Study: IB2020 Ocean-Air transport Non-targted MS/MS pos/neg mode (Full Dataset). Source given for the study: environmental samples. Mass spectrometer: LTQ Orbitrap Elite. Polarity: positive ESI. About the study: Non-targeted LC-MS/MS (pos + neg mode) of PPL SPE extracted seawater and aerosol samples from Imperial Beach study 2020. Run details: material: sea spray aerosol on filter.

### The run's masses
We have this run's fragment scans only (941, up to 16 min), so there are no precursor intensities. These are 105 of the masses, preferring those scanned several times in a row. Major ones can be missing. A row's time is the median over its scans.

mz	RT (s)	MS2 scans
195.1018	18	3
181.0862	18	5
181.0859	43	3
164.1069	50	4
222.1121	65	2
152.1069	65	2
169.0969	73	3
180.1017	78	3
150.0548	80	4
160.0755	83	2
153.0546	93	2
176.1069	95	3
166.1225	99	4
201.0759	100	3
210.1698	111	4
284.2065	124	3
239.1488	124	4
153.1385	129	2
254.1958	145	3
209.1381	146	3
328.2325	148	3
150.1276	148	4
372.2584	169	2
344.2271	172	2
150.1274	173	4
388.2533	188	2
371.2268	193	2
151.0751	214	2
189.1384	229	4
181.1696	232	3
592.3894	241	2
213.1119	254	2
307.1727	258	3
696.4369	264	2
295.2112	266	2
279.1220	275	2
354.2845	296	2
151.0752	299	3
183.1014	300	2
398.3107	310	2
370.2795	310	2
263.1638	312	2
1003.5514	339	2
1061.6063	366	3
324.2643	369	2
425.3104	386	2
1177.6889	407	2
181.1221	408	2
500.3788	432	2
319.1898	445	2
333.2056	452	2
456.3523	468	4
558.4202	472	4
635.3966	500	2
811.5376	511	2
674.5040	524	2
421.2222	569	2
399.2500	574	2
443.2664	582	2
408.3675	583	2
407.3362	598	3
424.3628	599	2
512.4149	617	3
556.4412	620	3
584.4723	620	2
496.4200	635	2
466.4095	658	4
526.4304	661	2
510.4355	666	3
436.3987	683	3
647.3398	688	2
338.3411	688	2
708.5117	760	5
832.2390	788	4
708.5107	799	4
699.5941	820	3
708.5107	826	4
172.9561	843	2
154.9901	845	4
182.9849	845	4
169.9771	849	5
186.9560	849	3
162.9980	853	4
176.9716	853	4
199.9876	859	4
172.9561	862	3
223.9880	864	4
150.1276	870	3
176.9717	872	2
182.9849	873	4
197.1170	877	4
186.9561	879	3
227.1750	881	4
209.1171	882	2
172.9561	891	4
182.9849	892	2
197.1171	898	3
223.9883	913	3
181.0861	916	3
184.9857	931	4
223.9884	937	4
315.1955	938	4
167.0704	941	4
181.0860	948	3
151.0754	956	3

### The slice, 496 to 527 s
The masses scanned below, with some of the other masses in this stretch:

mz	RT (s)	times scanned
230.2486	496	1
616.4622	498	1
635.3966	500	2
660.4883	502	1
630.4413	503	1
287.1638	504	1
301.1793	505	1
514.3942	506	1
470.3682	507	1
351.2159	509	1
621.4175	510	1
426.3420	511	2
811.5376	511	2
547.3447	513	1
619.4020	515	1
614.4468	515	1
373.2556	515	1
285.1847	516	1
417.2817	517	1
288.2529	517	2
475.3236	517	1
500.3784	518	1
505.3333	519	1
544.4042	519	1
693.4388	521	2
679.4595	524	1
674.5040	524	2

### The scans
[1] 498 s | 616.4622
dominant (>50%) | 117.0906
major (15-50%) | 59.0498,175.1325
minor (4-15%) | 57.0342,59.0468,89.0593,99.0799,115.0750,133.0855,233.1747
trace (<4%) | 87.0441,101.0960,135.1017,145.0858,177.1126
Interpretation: Tentatively PPG (10), CC(O)COC(C)COC(C)COC(C)COC(C)COC(C)COC(C)COC(C)COC(C)COC(C)CO (C30H62O11, [M+NH4]+). Likely class: Organooxygen compounds.
Peak formulas, by exact mass:
  m/z 233.1747 C12H25O4+
  m/z 175.1325 C9H19O3+
  m/z 133.0855 C6H13O3+
  m/z 117.0906 C6H13O2+
  m/z 115.0750 C6H11O2+
  m/z 99.0799 C6H11O+
  m/z 89.0593 C4H9O2+
  m/z 59.0498 C3H7O+
  m/z 57.0342 C3H5O+
Structure candidates for C30H62O11 [M+NH4]+, most likely first:
  0.65 PPG (10), CC(O)COC(C)COC(C)COC(C)COC(C)COC(C)COC(C)COC(C)COC(C)COC(C)CO
  0.07 CC(O)COC(C)COC(C)COC(C)COC(C)COCC(C)OCC(C)OCC(C)OCC(C)OCC(C)O
  0.28 none of these

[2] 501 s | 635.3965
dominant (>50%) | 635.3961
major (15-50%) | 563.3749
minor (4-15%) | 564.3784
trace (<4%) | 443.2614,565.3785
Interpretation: Ion C30H60NaO12+, likely [M+Na]+ of C30H60O12; structure open. This ion alone may not settle the call.
Peak formulas, by exact mass:
  m/z 635.3961 C30H60NaO12+ (precursor)
  m/z 563.3749 C27H56NaO10+ loss of C3H4O2

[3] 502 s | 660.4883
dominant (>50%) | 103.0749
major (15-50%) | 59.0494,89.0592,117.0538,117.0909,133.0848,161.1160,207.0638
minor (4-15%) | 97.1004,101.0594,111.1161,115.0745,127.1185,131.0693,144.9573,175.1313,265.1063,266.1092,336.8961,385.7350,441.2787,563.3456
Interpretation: Ion C32H70NO12+, likely [M+NH4]+ of C32H66O12; structure open.
Peak formulas, by exact mass:
  m/z 265.1063 C14H17O5+
  m/z 207.0638 C11H11O4+
  m/z 161.1160 C8H17O3+
  m/z 133.0848 C6H13O3+
  m/z 131.0693 C6H11O3+
  m/z 117.0909 C6H13O2+
  m/z 117.0538 C5H9O3+
  m/z 115.0745 C6H11O2+
  m/z 111.1161 C8H15+
  m/z 103.0749 C5H11O2+
  m/z 101.0594 C5H9O2+
  m/z 97.1004 C7H13+
  m/z 89.0592 C4H9O2+
  m/z 59.0494 C3H7O+

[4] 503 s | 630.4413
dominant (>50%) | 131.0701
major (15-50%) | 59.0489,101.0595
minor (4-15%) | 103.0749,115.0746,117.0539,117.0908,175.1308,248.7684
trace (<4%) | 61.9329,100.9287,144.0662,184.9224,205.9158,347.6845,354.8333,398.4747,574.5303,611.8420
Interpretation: Appears at about the same time as scan 2, and the two masses fit one molecule, C30H60O12, as [M+Na]+ there and [M+NH4]+ here. That would make the ion C30H64NO12+.
Peak formulas, by exact mass:
  m/z 131.0701 C6H11O3+
  m/z 117.0908 C6H13O2+
  m/z 117.0539 C5H9O3+
  m/z 115.0746 C6H11O2+
  m/z 103.0749 C5H11O2+
  m/z 101.0595 C5H9O2+
  m/z 59.0489 C3H7O+
Structure candidates for C30H60O12 [M+NH4]+, most likely first:
  0.11 CC(O)COC(C)COC(C)COC(C)COC(C)COC(C)COC(C)COC(C)COC(C)COC(C)C(=O)O (in silico)
  0.04 CC(O)COC(C)COC(C)COC(C)COC(C)COC(C)COC(C)COC(C)COC(C)COCCC(=O)O
  0.85 none of these

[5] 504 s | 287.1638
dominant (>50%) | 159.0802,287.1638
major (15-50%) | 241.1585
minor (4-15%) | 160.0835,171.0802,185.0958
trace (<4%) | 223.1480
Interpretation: Ion formula C18H23O3+; adduct and structure open. Likely class: Prenol lipids.
Peak formulas, by exact mass:
  m/z 287.1638 C18H23O3+ (precursor)
  m/z 241.1585 C17H21O+ loss of CH2O2
  m/z 185.0958 C13H13O+
  m/z 171.0802 C12H11O+
  m/z 159.0802 C11H11O+

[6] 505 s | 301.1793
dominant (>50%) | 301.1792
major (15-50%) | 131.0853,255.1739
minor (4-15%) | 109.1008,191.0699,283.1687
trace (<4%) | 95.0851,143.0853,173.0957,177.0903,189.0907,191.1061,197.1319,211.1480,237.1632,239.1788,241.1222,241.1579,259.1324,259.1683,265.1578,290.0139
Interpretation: Ion formula C19H25O3+; adduct and structure open.
Peak formulas, by exact mass:
  m/z 301.1792 C19H25O3+ (precursor)
  m/z 283.1687 C19H23O2+ loss of H2O
  m/z 265.1578 C19H21O+ loss of 2 H2O
  m/z 259.1324 C16H19O3+ loss of C3H6
  m/z 255.1739 C18H23O+ loss of CH2O2
  m/z 241.1579 C17H21O+ loss of C2H4O2
  m/z 241.1222 C16H17O2+ loss of C3H8O
  m/z 239.1788 C18H23+ loss of CH2O3
  m/z 237.1632 C18H21+ loss of CH2O2 + H2O
  m/z 211.1480 C16H19+ loss of C3H6O3
  m/z 197.1319 C15H17+
  m/z 191.1061 C12H15O2+
  m/z 191.0699 C11H11O3+
  m/z 189.0907 C12H13O2+
  m/z 177.0903 C11H13O2+
  m/z 173.0957 C12H13O+
  m/z 143.0853 C11H11+
  m/z 131.0853 C10H11+
  m/z 109.1008 C8H13+

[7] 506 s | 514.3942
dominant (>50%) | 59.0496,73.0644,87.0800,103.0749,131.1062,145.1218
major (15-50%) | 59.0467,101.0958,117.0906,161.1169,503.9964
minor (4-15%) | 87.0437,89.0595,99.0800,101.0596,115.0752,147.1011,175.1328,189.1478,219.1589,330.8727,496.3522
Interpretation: Ion C25H56NO9+, likely [M+NH4]+ of C25H52O9; structure open. Likely class: Organooxygen compounds.
Peak formulas, by exact mass:
  m/z 219.1589 C11H23O4+
  m/z 189.1478 C10H21O3+
  m/z 175.1328 C9H19O3+
  m/z 161.1169 C8H17O3+
  m/z 147.1011 C7H15O3+
  m/z 145.1218 C8H17O2+
  m/z 131.1062 C7H15O2+
  m/z 117.0906 C6H13O2+
  m/z 115.0752 C6H11O2+
  m/z 103.0749 C5H11O2+
  m/z 101.0958 C6H13O+
  m/z 101.0596 C5H9O2+
  m/z 99.0800 C6H11O+
  m/z 89.0595 C4H9O2+
  m/z 87.0800 C5H11O+
  m/z 87.0437 C4H7O2+
  m/z 73.0644 C4H9O+
  m/z 59.0496 C3H7O+

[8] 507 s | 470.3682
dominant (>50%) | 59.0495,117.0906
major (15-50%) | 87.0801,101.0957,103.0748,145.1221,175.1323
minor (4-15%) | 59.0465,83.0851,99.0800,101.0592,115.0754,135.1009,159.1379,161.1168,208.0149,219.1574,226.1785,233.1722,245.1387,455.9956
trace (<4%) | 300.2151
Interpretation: Ion C23H52NO8+, likely [M+NH4]+ of C23H48O8; structure open. Likely class: Organooxygen compounds.
Peak formulas, by exact mass:
  m/z 245.1387 C12H21O5+
  m/z 175.1323 C9H19O3+
  m/z 161.1168 C8H17O3+
  m/z 159.1379 C9H19O2+
  m/z 145.1221 C8H17O2+
  m/z 135.1009 C6H15O3+
  m/z 117.0906 C6H13O2+
  m/z 115.0754 C6H11O2+
  m/z 103.0748 C5H11O2+
  m/z 101.0957 C6H13O+
  m/z 101.0592 C5H9O2+
  m/z 99.0800 C6H11O+
  m/z 87.0801 C5H11O+
  m/z 83.0851 C6H11+
  m/z 59.0495 C3H7O+
Structure candidates for C23H48O8 [M+NH4]+, most likely first:
  0.34 CCOCC(C)OCC(C)OCC(C)OCC(C)OCC(C)OCC(C)OCC(C)O
  0.09 CCOC(C)COC(C)COC(C)COC(C)COC(C)COC(C)COC(C)CO
  0.04 CC(C)OCC(C)OCC(C)OCC(C)OCC(C)OCC(C)OCC(C)OCCO (in silico)
  0.53 none of these

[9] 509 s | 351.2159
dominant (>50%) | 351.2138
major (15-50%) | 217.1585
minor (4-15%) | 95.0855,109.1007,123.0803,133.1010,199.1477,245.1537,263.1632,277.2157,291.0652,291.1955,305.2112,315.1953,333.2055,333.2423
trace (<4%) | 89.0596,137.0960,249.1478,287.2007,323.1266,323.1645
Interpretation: Ion C20H31O5+, likely [M+H]+ of C20H30O5; structure open.
Peak formulas, by exact mass:
  m/z 351.2138 C20H31O5+ (precursor)
  m/z 333.2055 C20H29O4+ loss of H2O
  m/z 315.1953 C20H27O3+ loss of 2 H2O
  m/z 305.2112 C19H29O3+ loss of CH2O2
  m/z 291.1955 C18H27O3+ loss of C2H4O2
  m/z 287.2007 C19H27O2+ loss of CH2O2 + H2O
  m/z 277.2157 C18H29O2+ loss of C2H2O3
  m/z 263.1632 C16H23O3+ loss of C4H8O2
  m/z 249.1478 C15H21O3+
  m/z 245.1537 C16H21O2+
  m/z 217.1585 C15H21O+
  m/z 199.1477 C15H19+
  m/z 137.0960 C9H13O+
  m/z 133.1010 C10H13+
  m/z 123.0803 C8H11O+
  m/z 109.1007 C8H13+
  m/z 95.0855 C7H11+

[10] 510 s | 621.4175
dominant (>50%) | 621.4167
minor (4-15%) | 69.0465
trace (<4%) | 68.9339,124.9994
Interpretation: Ion formula C30H62NaO11+; adduct and structure open. This ion alone may not settle the call.

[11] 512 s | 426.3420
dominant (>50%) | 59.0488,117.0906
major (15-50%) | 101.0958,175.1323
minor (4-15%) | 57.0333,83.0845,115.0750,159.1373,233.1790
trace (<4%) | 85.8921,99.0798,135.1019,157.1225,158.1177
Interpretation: Ion C21H48NO7+, likely [M+NH4]+ of C21H44O7; structure open.
Peak formulas, by exact mass:
  m/z 175.1323 C9H19O3+
  m/z 159.1373 C9H19O2+
  m/z 117.0906 C6H13O2+
  m/z 115.0750 C6H11O2+
  m/z 101.0958 C6H13O+
  m/z 83.0845 C6H11+
  m/z 59.0488 C3H7O+
  m/z 57.0333 C3H5O+
Structure candidates for C21H44O7 [M+NH4]+, most likely first:
  0.10 CC(O)COC(C)COC(C)COC(C)COC(C)COC(C)COC(C)C (in silico)
  0.05 CC(C)OC(C)COC(C)COC(C)COC(C)COC(C)COC(C)CO
  0.85 none of these

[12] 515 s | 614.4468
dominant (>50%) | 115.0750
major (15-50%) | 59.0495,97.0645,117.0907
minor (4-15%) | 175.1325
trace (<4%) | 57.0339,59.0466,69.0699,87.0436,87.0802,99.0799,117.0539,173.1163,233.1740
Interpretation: Ion C30H64NO11+, likely [M+NH4]+ of C30H60O11; structure open.
Peak formulas, by exact mass:
  m/z 175.1325 C9H19O3+
  m/z 117.0907 C6H13O2+
  m/z 115.0750 C6H11O2+
  m/z 97.0645 C6H9O+
  m/z 59.0495 C3H7O+
Structure candidates for C30H60O11 [M+NH4]+, most likely first:
  0.13 CC(O)COC(C)COC(C)COC(C)COC(C)COC(C)COC(C)COC(C)COC(C)COCC1CO1 (in silico)
  0.87 none of these

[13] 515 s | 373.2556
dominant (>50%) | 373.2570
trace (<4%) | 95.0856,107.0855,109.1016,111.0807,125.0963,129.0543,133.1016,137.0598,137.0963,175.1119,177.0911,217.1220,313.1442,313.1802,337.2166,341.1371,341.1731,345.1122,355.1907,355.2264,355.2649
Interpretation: Ion formula C18H38NaO6+; adduct and structure open. This ion alone may not settle the call.

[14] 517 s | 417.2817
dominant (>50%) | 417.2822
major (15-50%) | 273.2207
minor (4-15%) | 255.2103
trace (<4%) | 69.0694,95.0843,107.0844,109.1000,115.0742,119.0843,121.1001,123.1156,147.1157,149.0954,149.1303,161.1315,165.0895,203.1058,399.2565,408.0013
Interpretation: Ion C20H42NaO7+, likely [M+Na]+ of C20H42O7; structure open. Likely class: Organooxygen compounds. This ion alone may not settle the call.
Peak formulas, by exact mass:
  m/z 417.2822 C20H42NaO7+ (precursor)
  m/z 273.2207 C19H29O+
  m/z 123.1156 C9H15+

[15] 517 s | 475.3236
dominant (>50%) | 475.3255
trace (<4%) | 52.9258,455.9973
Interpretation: Tentative composition C23H48NaO8+. This ion alone may not settle the call.

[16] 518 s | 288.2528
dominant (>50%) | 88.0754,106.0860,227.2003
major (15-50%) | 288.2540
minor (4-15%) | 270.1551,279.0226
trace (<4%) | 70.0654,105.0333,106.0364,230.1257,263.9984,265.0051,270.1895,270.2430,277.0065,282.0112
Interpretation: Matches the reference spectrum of Lauryl diethanolamide. Formula C16H33NO3, ion [M+H]+, structure CCCCCCCCCCCC(=O)N(CCO)CCO. Chain, branch and double-bond positions are not determined.
Peak formulas, by exact mass:
  m/z 288.2540 C16H34NO3+ (precursor)
  m/z 270.2430 C16H32NO2+ loss of H2O
  m/z 227.2003 C14H27O2+ loss of C2H7NO
  m/z 106.0860 C4H12NO2+
  m/z 88.0754 C4H10NO+
  m/z 70.0654 C4H8N+

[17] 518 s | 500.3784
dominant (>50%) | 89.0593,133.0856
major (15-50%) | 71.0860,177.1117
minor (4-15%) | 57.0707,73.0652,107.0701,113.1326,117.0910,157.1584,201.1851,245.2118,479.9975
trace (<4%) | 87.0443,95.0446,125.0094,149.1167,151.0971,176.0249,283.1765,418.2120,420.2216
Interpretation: Ion C24H54NO9+, likely [M+NH4]+ of C24H50O9; structure open. Likely class: Organooxygen compounds.
Peak formulas, by exact mass:
  m/z 201.1851 C12H25O2+
  m/z 177.1117 C8H17O4+
  m/z 157.1584 C10H21O+
  m/z 133.0856 C6H13O3+
  m/z 117.0910 C6H13O2+
  m/z 113.1326 C8H17+
  m/z 107.0701 C4H11O3+
  m/z 89.0593 C4H9O2+
  m/z 73.0652 C4H9O+
  m/z 71.0860 C5H11+
  m/z 57.0707 C4H9+

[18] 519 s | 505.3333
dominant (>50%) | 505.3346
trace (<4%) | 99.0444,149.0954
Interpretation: Elutes with scan 17, and together they fit one molecule, C24H50O9, as [M+NH4]+ there and [M+Na]+ here. Tentatively CCCCCCCCOCCOCCOCCOCCOCCOCCOCCOCCO (C24H50O9, [M+Na]+). Likely class: Organooxygen compounds. This ion alone may not settle the call.
Peak formulas, by exact mass:
  m/z 505.3346 C24H50NaO9+ (precursor)
  m/z 149.0954 C10H13O+
  m/z 99.0444 C5H7O2+

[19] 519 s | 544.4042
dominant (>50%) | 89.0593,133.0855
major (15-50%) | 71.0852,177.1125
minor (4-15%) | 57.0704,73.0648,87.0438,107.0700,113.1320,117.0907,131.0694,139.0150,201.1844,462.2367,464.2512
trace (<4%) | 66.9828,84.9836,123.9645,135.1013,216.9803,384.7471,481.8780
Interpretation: Tentatively CCCCCCCCOCCOCCOCCOCCOCCOCCOCCOCCOCCO (C26H54O10, [M+NH4]+). Likely class: Organooxygen compounds.
Peak formulas, by exact mass:
  m/z 201.1844 C12H25O2+
  m/z 177.1125 C8H17O4+
  m/z 133.0855 C6H13O3+
  m/z 131.0694 C6H11O3+
  m/z 117.0907 C6H13O2+
  m/z 113.1320 C8H17+
  m/z 107.0700 C4H11O3+
  m/z 89.0593 C4H9O2+
  m/z 87.0438 C4H7O2+
  m/z 73.0648 C4H9O+
  m/z 71.0852 C5H11+
  m/z 57.0704 C4H9+
Structure candidates for C26H54O10 [M+NH4]+, most likely first:
  0.55 CCCCCCCCOCCOCCOCCOCCOCCOCCOCCOCCOCCO
  0.07 CCCCC(CC)COCCOCCOCCOCCOCCOCCOCCOCCOCCO
  0.38 none of these

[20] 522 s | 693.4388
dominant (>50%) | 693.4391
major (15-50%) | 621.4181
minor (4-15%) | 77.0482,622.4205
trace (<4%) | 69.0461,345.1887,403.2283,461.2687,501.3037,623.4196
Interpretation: Tentative composition C33H66NaO13+.
Structure candidates for C33H66O13 [M+Na]+, most likely first:
  0.10 CCCCCCCCCCOCCOCCOCCOCCOCCOCCOCCOCCOCCOCCOCCC(=O)O
  0.06 CC(O)COC(C)COC(C)COC(C)COC(C)COC(C)COC(C)COC(C)COC(C)COC(C)COCCC(=O)O
  0.84 none of these

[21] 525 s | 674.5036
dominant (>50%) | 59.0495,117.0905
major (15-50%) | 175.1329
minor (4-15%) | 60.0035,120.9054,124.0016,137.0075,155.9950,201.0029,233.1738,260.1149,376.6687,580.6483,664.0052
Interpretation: [M+NH4]+ of C33H68O12, probably PPG (11), CC(O)COC(C)COC(C)COC(C)COC(C)COC(C)COC(C)COC(C)COC(C)COC(C)COC(C)CO. Likely class: Organooxygen compounds.
Peak formulas, by exact mass:
  m/z 233.1738 C12H25O4+
  m/z 201.0029 C7H5O7+
  m/z 175.1329 C9H19O3+
  m/z 137.0075 C3H5O6+
  m/z 117.0905 C6H13O2+
  m/z 59.0495 C3H7O+
Structure candidates for C33H68O12 [M+NH4]+, most likely first:
  0.90 PPG (11), CC(O)COC(C)COC(C)COC(C)COC(C)COC(C)COC(C)COC(C)COC(C)COC(C)COC(C)CO
  0.10 none of these

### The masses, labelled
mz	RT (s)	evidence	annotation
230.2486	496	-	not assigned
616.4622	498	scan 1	tentatively PPG (10), C30H62O11 [M+NH4]+, usually a lab contaminant
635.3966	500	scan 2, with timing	probably [M+Na]+ of the molecule that gives 630.4413 (C30H60O12)
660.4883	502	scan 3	probably C32H66O12 [M+NH4]+
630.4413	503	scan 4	probably C30H60O12 [M+NH4]+
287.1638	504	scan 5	C18H23O3+
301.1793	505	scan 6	C19H25O3+
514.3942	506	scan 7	probably C25H52O9 [M+NH4]+
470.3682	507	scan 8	probably C23H48O8 [M+NH4]+
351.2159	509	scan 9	probably C20H30O5 [M+H]+
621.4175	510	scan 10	probably C30H62NaO11+
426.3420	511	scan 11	probably C21H44O7 [M+NH4]+
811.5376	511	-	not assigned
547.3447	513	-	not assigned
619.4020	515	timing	probably [M+Na]+ of the molecule that gives 614.4468 (C30H60O11)
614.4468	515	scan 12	probably C30H60O11 [M+NH4]+
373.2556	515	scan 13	probably C18H38NaO6+
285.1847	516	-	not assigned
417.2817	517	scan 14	probably C20H42O7 [M+Na]+
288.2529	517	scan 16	putatively Lauryl diethanolamide or an isomer, C16H33NO3 [M+H]+, usually a lab contaminant
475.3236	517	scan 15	tentatively C23H48NaO8+
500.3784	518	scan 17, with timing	probably [M+NH4]+ of the molecule that gives 505.3333 (tentatively CCCCCCCCOCCOCCOCCOCCOCCOCCOCCOCCO), usually a lab contaminant
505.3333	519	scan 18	tentatively CCCCCCCCOCCOCCOCCOCCOCCOCCOCCOCCO, C24H50O9 [M+Na]+, usually a lab contaminant
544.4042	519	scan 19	tentatively CCCCCCCCOCCOCCOCCOCCOCCOCCOCCOCCOCCO, C26H54O10 [M+NH4]+, usually a lab contaminant
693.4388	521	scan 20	tentatively C33H66NaO13+
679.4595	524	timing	probably [M+Na]+ of the molecule that gives 674.5040 (likely PPG (11)), usually a lab contaminant
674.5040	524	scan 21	likely PPG (11), C33H68O12 [M+NH4]+, usually a lab contaminant

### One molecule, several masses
- At 503 s, 2 masses probably come from one molecule, C30H60O12: 630.4413 [M+NH4]+ and 635.3966 [M+Na]+.
- At 515 s, 2 masses probably come from one molecule, C30H60O11: 614.4468 [M+NH4]+ and 619.4020 [M+Na]+.
- At 519 s, 2 masses probably come from one molecule, tentatively CCCCCCCCOCCOCCOCCOCCOCCOCCOCCOCCO (C24H50O9), usually a lab contaminant: 505.3333 [M+Na]+ and 500.3784 [M+NH4]+.
- At 524 s, 2 masses probably come from one molecule, likely PPG (11) (C33H68O12), usually a lab contaminant: 674.5040 [M+NH4]+ and 679.4595 [M+Na]+.